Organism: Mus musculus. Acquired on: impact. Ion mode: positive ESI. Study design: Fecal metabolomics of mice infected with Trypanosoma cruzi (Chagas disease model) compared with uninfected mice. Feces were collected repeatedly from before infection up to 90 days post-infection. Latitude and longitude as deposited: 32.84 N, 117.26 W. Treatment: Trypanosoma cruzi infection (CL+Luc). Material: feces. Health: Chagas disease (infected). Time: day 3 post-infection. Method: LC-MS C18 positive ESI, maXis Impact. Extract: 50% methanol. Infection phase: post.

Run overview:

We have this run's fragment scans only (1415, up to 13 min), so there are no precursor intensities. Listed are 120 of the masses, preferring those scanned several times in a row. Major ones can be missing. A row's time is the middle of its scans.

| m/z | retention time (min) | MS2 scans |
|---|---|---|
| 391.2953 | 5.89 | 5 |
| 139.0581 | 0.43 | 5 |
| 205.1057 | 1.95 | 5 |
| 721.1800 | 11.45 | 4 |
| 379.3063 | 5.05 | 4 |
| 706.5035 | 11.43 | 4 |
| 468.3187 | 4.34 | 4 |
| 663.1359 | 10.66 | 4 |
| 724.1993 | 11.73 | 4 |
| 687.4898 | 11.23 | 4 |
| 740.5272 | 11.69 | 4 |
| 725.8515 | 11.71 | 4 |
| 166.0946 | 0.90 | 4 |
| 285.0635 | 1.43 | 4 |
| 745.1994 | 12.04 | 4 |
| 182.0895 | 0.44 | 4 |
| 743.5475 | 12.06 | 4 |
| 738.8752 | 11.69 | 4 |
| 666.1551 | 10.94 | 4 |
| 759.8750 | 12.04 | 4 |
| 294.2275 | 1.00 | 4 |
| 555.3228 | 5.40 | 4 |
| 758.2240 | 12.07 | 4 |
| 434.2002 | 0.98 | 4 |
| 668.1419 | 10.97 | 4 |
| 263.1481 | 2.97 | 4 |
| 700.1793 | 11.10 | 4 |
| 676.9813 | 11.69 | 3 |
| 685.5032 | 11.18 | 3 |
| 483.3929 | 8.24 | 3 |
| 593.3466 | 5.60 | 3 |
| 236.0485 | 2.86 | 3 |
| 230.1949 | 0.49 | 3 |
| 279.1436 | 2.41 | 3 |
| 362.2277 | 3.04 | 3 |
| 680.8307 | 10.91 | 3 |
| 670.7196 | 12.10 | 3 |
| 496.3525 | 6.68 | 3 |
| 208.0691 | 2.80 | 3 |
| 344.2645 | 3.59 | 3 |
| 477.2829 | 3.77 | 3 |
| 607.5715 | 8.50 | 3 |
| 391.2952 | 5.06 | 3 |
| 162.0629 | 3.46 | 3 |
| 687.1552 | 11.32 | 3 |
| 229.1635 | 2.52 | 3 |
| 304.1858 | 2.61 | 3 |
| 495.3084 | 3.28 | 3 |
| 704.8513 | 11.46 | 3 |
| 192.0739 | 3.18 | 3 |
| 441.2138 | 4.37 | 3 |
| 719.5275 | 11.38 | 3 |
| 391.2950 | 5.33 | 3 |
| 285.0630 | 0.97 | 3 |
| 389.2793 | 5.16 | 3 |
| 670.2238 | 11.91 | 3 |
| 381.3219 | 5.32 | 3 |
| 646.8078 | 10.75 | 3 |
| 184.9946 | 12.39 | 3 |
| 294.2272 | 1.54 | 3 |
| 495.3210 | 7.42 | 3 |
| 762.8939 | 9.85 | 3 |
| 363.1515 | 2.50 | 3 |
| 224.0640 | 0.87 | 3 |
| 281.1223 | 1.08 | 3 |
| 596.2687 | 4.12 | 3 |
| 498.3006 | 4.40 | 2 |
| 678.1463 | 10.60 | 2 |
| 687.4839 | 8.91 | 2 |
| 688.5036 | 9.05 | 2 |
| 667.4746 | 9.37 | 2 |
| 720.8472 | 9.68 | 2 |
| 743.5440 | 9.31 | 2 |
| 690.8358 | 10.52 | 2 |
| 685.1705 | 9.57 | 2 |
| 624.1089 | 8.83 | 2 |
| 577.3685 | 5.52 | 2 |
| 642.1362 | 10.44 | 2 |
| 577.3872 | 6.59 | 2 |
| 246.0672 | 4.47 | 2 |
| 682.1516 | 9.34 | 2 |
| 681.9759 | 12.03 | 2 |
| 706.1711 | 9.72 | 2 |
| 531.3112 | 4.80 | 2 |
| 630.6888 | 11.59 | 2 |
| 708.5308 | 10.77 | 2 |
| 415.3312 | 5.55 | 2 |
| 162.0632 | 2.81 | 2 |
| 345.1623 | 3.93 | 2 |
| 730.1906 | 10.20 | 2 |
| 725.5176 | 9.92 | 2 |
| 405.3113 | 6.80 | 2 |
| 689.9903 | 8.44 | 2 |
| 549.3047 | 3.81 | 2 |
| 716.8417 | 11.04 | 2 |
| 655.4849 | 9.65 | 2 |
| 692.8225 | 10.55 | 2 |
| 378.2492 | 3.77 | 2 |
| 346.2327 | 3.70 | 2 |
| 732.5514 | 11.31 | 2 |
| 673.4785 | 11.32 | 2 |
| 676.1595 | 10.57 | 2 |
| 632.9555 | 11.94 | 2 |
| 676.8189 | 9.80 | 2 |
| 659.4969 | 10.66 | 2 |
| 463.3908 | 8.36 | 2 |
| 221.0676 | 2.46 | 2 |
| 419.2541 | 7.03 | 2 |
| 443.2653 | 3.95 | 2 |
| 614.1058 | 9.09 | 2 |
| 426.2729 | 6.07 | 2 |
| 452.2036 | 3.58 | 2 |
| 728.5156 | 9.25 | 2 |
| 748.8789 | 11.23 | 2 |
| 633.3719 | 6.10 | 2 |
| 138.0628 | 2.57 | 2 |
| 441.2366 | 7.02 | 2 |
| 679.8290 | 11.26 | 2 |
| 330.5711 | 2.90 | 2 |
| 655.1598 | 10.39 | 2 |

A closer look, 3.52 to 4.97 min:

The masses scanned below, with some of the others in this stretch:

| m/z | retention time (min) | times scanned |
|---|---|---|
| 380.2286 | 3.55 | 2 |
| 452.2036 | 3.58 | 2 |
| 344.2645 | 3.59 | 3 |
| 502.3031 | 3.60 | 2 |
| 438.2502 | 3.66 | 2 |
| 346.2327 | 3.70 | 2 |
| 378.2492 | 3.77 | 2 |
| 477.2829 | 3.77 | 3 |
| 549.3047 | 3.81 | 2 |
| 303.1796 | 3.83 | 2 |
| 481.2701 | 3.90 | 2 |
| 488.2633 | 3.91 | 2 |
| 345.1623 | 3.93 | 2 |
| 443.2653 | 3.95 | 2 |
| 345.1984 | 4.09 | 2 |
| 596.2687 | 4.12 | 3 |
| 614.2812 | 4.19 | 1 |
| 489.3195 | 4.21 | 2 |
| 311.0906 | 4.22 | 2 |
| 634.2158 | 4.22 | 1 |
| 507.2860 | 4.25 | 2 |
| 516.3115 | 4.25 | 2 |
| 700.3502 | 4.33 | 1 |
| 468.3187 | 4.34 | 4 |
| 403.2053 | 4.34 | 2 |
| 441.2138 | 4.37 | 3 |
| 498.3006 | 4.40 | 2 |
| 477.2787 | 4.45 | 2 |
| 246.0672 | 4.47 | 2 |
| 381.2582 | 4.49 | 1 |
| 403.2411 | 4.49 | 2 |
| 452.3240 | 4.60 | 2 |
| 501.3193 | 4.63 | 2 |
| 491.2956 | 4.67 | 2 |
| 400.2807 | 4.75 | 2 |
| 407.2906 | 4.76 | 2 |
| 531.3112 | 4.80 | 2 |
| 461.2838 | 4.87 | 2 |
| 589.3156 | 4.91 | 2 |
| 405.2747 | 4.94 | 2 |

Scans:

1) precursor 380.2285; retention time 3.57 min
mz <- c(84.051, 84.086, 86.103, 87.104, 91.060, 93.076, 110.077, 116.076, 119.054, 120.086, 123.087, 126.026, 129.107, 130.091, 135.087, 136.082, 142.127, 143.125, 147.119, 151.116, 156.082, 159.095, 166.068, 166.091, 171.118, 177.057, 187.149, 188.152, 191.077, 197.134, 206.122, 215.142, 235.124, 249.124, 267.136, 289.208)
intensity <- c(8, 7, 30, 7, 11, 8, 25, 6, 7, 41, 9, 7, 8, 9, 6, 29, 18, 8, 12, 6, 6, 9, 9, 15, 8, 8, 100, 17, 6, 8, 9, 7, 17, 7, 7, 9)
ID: Low-mass fragments fit 156.082 C11H10N+.

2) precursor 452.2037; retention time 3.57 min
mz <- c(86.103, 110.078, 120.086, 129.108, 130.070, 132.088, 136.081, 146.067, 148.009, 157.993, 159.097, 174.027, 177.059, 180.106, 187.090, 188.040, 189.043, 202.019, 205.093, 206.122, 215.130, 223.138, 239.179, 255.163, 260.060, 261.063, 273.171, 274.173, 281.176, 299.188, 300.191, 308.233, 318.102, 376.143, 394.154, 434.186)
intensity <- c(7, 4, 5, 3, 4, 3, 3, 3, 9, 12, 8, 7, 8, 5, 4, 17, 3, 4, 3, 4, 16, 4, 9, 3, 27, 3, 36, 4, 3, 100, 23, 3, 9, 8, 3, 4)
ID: Formula candidates: C25H30N3O3S+ 0.09.

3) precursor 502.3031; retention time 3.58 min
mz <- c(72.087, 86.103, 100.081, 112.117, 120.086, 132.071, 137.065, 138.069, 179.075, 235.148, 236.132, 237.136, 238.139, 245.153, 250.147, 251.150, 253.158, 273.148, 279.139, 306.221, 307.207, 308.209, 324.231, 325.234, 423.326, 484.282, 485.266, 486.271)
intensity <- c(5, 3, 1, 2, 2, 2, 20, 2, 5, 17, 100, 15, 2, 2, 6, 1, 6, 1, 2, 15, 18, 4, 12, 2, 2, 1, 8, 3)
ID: Formula candidates: C29H44NO4S+ 0.13.

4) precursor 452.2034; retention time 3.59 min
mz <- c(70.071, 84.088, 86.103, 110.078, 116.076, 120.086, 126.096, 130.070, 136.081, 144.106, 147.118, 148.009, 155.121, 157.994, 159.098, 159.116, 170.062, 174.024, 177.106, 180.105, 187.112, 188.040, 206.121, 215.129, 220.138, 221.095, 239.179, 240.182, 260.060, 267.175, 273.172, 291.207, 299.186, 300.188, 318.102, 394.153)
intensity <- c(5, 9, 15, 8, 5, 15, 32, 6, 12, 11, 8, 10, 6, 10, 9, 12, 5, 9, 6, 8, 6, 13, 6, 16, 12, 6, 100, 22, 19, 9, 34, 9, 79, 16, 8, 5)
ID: Low-mass fragments fit 147.118 C11H15+. Formula candidates: C25H30N3O3S+ 0.16.

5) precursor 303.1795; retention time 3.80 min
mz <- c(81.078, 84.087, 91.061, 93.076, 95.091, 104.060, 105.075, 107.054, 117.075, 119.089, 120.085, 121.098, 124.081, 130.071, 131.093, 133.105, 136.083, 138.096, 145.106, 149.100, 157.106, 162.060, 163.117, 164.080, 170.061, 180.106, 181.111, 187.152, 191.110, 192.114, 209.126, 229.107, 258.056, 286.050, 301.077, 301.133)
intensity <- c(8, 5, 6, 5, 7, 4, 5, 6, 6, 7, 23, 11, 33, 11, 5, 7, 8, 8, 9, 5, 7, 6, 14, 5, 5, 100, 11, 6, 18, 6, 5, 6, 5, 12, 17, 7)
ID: Ion formula probably C11H23N6O4+. The call may need more than this one scan. Some main peaks are unassigned, so the spectrum may be mixed.

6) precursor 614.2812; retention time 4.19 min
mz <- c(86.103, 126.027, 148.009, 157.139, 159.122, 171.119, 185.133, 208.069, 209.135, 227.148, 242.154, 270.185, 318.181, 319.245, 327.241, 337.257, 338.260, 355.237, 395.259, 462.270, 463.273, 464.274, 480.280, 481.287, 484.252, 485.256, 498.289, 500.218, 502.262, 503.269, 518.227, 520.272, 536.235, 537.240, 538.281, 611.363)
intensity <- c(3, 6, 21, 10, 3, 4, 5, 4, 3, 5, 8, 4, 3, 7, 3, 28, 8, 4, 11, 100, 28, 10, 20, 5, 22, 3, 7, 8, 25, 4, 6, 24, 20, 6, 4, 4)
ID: Ion formula probably C33H41N3NaO7+. Another ion of the same compound would help confirm this.
Peak formulas, by exact mass:
536.235 C27H35N3NaO7+ loss of C6H6
518.227 C27H33N3NaO6+ loss of C6H8O
503.269 C32H36N2NaO2+ loss of CH5NO5
337.257 C24H33O+
319.245 C24H31+
208.069 C7H11N3NaO3+
185.133 C14H17+

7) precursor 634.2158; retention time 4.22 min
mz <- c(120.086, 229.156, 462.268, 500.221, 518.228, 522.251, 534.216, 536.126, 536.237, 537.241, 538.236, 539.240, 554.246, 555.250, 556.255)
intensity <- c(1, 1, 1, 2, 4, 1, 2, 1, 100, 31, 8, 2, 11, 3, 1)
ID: Ion formula probably C26H45KNO10S2+. Another ion of the same compound would help confirm this.

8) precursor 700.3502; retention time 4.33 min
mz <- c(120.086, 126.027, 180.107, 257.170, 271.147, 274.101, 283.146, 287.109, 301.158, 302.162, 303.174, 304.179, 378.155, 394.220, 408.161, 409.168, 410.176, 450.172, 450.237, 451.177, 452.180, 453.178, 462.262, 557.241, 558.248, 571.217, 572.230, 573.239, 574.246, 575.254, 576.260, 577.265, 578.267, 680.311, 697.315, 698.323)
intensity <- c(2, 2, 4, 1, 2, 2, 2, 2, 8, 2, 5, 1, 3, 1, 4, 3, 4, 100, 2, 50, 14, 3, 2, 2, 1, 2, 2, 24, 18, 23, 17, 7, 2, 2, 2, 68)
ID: No annotation.

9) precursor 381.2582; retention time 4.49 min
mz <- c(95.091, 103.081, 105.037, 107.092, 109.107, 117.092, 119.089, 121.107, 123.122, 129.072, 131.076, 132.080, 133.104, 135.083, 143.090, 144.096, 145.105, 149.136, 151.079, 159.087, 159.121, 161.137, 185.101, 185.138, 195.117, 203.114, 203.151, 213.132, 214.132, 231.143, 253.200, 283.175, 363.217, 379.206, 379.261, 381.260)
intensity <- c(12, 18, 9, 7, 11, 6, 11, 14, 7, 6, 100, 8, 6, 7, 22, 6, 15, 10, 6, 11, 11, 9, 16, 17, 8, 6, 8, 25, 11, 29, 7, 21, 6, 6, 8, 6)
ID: Low-mass fragments fit 129.072 C10H9+. Formula candidates: C21H37N2O2S+ 0.14.

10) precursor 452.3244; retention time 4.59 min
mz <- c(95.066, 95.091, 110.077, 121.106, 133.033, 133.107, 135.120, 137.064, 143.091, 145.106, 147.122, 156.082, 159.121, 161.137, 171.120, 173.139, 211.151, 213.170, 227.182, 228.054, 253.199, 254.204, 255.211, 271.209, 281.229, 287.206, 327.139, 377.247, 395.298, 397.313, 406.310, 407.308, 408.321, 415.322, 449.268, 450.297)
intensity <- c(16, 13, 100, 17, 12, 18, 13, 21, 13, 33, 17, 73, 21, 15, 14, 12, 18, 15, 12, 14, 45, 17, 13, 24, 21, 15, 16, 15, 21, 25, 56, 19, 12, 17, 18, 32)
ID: Low-mass fragments fit 156.082 C11H10N+.

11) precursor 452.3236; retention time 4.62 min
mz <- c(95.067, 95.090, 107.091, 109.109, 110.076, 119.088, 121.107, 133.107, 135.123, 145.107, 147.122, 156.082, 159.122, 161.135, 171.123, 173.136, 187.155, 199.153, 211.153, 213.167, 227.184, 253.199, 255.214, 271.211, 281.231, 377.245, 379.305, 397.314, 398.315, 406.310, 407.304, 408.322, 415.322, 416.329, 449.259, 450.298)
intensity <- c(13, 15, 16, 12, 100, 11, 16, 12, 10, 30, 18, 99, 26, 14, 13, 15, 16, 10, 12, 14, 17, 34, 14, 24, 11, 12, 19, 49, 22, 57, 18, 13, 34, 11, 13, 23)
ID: Precursor loses CH3NO to 407.304. Low-mass fragments fit 156.082 C11H10N+.

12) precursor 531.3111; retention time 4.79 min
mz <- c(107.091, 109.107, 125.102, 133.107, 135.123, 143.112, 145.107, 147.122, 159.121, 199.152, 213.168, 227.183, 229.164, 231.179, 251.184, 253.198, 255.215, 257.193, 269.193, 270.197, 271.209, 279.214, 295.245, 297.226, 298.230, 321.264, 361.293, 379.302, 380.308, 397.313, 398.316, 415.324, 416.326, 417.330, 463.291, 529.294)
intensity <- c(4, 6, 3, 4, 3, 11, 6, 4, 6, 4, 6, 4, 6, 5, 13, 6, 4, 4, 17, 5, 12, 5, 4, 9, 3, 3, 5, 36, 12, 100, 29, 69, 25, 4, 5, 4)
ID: Ion formula probably C27H48O8P+. A better scan would help confirm this.

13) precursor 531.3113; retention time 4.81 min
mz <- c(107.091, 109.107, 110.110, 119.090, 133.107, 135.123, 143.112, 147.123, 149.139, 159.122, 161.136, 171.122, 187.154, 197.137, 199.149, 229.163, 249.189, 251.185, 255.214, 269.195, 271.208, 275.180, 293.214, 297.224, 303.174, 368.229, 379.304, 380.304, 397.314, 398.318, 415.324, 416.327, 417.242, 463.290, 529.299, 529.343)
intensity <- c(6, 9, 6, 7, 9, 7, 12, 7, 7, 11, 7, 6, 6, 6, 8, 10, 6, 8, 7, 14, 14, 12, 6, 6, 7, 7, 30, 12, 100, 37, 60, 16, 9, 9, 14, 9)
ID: Ion formula probably C27H48O8P+. A better scan would help confirm this. Some main peaks are unassigned, so the spectrum may be mixed.

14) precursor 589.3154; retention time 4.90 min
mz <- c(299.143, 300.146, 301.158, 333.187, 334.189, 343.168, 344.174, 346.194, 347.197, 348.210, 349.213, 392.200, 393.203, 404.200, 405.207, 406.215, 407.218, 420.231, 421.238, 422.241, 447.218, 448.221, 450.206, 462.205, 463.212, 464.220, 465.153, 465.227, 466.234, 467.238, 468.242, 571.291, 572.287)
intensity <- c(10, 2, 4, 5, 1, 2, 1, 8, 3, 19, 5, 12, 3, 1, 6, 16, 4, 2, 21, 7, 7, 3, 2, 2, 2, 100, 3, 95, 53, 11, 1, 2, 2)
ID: Formula candidates: C31H45N2O9+ 0.17.

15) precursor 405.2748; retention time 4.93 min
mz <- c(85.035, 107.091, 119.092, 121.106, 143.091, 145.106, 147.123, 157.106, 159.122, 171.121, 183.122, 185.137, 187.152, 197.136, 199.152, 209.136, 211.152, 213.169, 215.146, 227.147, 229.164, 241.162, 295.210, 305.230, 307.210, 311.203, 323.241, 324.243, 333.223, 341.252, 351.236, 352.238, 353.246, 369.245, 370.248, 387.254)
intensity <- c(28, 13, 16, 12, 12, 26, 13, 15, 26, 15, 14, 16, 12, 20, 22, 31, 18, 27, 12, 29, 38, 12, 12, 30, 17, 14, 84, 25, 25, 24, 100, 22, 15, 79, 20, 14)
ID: Ion formula probably C21H38N2NaO4+. The call may need more than this one scan.

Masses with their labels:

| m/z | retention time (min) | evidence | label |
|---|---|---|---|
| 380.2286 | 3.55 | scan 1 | unknown |
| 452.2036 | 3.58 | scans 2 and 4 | unknown |
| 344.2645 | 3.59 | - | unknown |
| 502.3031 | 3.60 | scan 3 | unknown |
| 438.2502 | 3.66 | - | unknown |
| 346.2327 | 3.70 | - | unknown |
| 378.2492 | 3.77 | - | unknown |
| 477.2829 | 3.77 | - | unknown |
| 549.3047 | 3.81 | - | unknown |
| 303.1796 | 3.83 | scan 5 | tentatively C11H23N6O4+ (the spectrum may be mixed) |
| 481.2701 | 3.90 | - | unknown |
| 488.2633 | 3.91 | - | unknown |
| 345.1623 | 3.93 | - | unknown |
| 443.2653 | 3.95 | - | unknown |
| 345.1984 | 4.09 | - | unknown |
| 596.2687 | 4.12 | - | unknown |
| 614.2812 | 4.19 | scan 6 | tentatively C33H41N3NaO7+ |
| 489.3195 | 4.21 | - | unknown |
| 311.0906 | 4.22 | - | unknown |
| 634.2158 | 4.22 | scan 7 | tentatively C26H45KNO10S2+ |
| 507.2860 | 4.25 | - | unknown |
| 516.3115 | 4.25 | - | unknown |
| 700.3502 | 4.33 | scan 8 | unknown |
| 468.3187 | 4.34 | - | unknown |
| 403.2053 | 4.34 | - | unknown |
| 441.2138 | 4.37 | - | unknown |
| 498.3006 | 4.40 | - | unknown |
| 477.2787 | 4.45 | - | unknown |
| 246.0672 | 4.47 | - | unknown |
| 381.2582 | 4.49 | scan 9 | unknown |
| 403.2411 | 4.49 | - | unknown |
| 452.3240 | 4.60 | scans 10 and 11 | unknown |
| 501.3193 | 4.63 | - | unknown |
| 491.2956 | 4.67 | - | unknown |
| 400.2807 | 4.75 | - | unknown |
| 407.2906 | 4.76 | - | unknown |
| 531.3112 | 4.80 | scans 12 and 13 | tentatively C27H48O8P+ |
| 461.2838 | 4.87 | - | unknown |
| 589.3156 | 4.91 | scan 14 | unknown |
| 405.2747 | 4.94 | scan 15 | tentatively C21H38N2NaO4+ |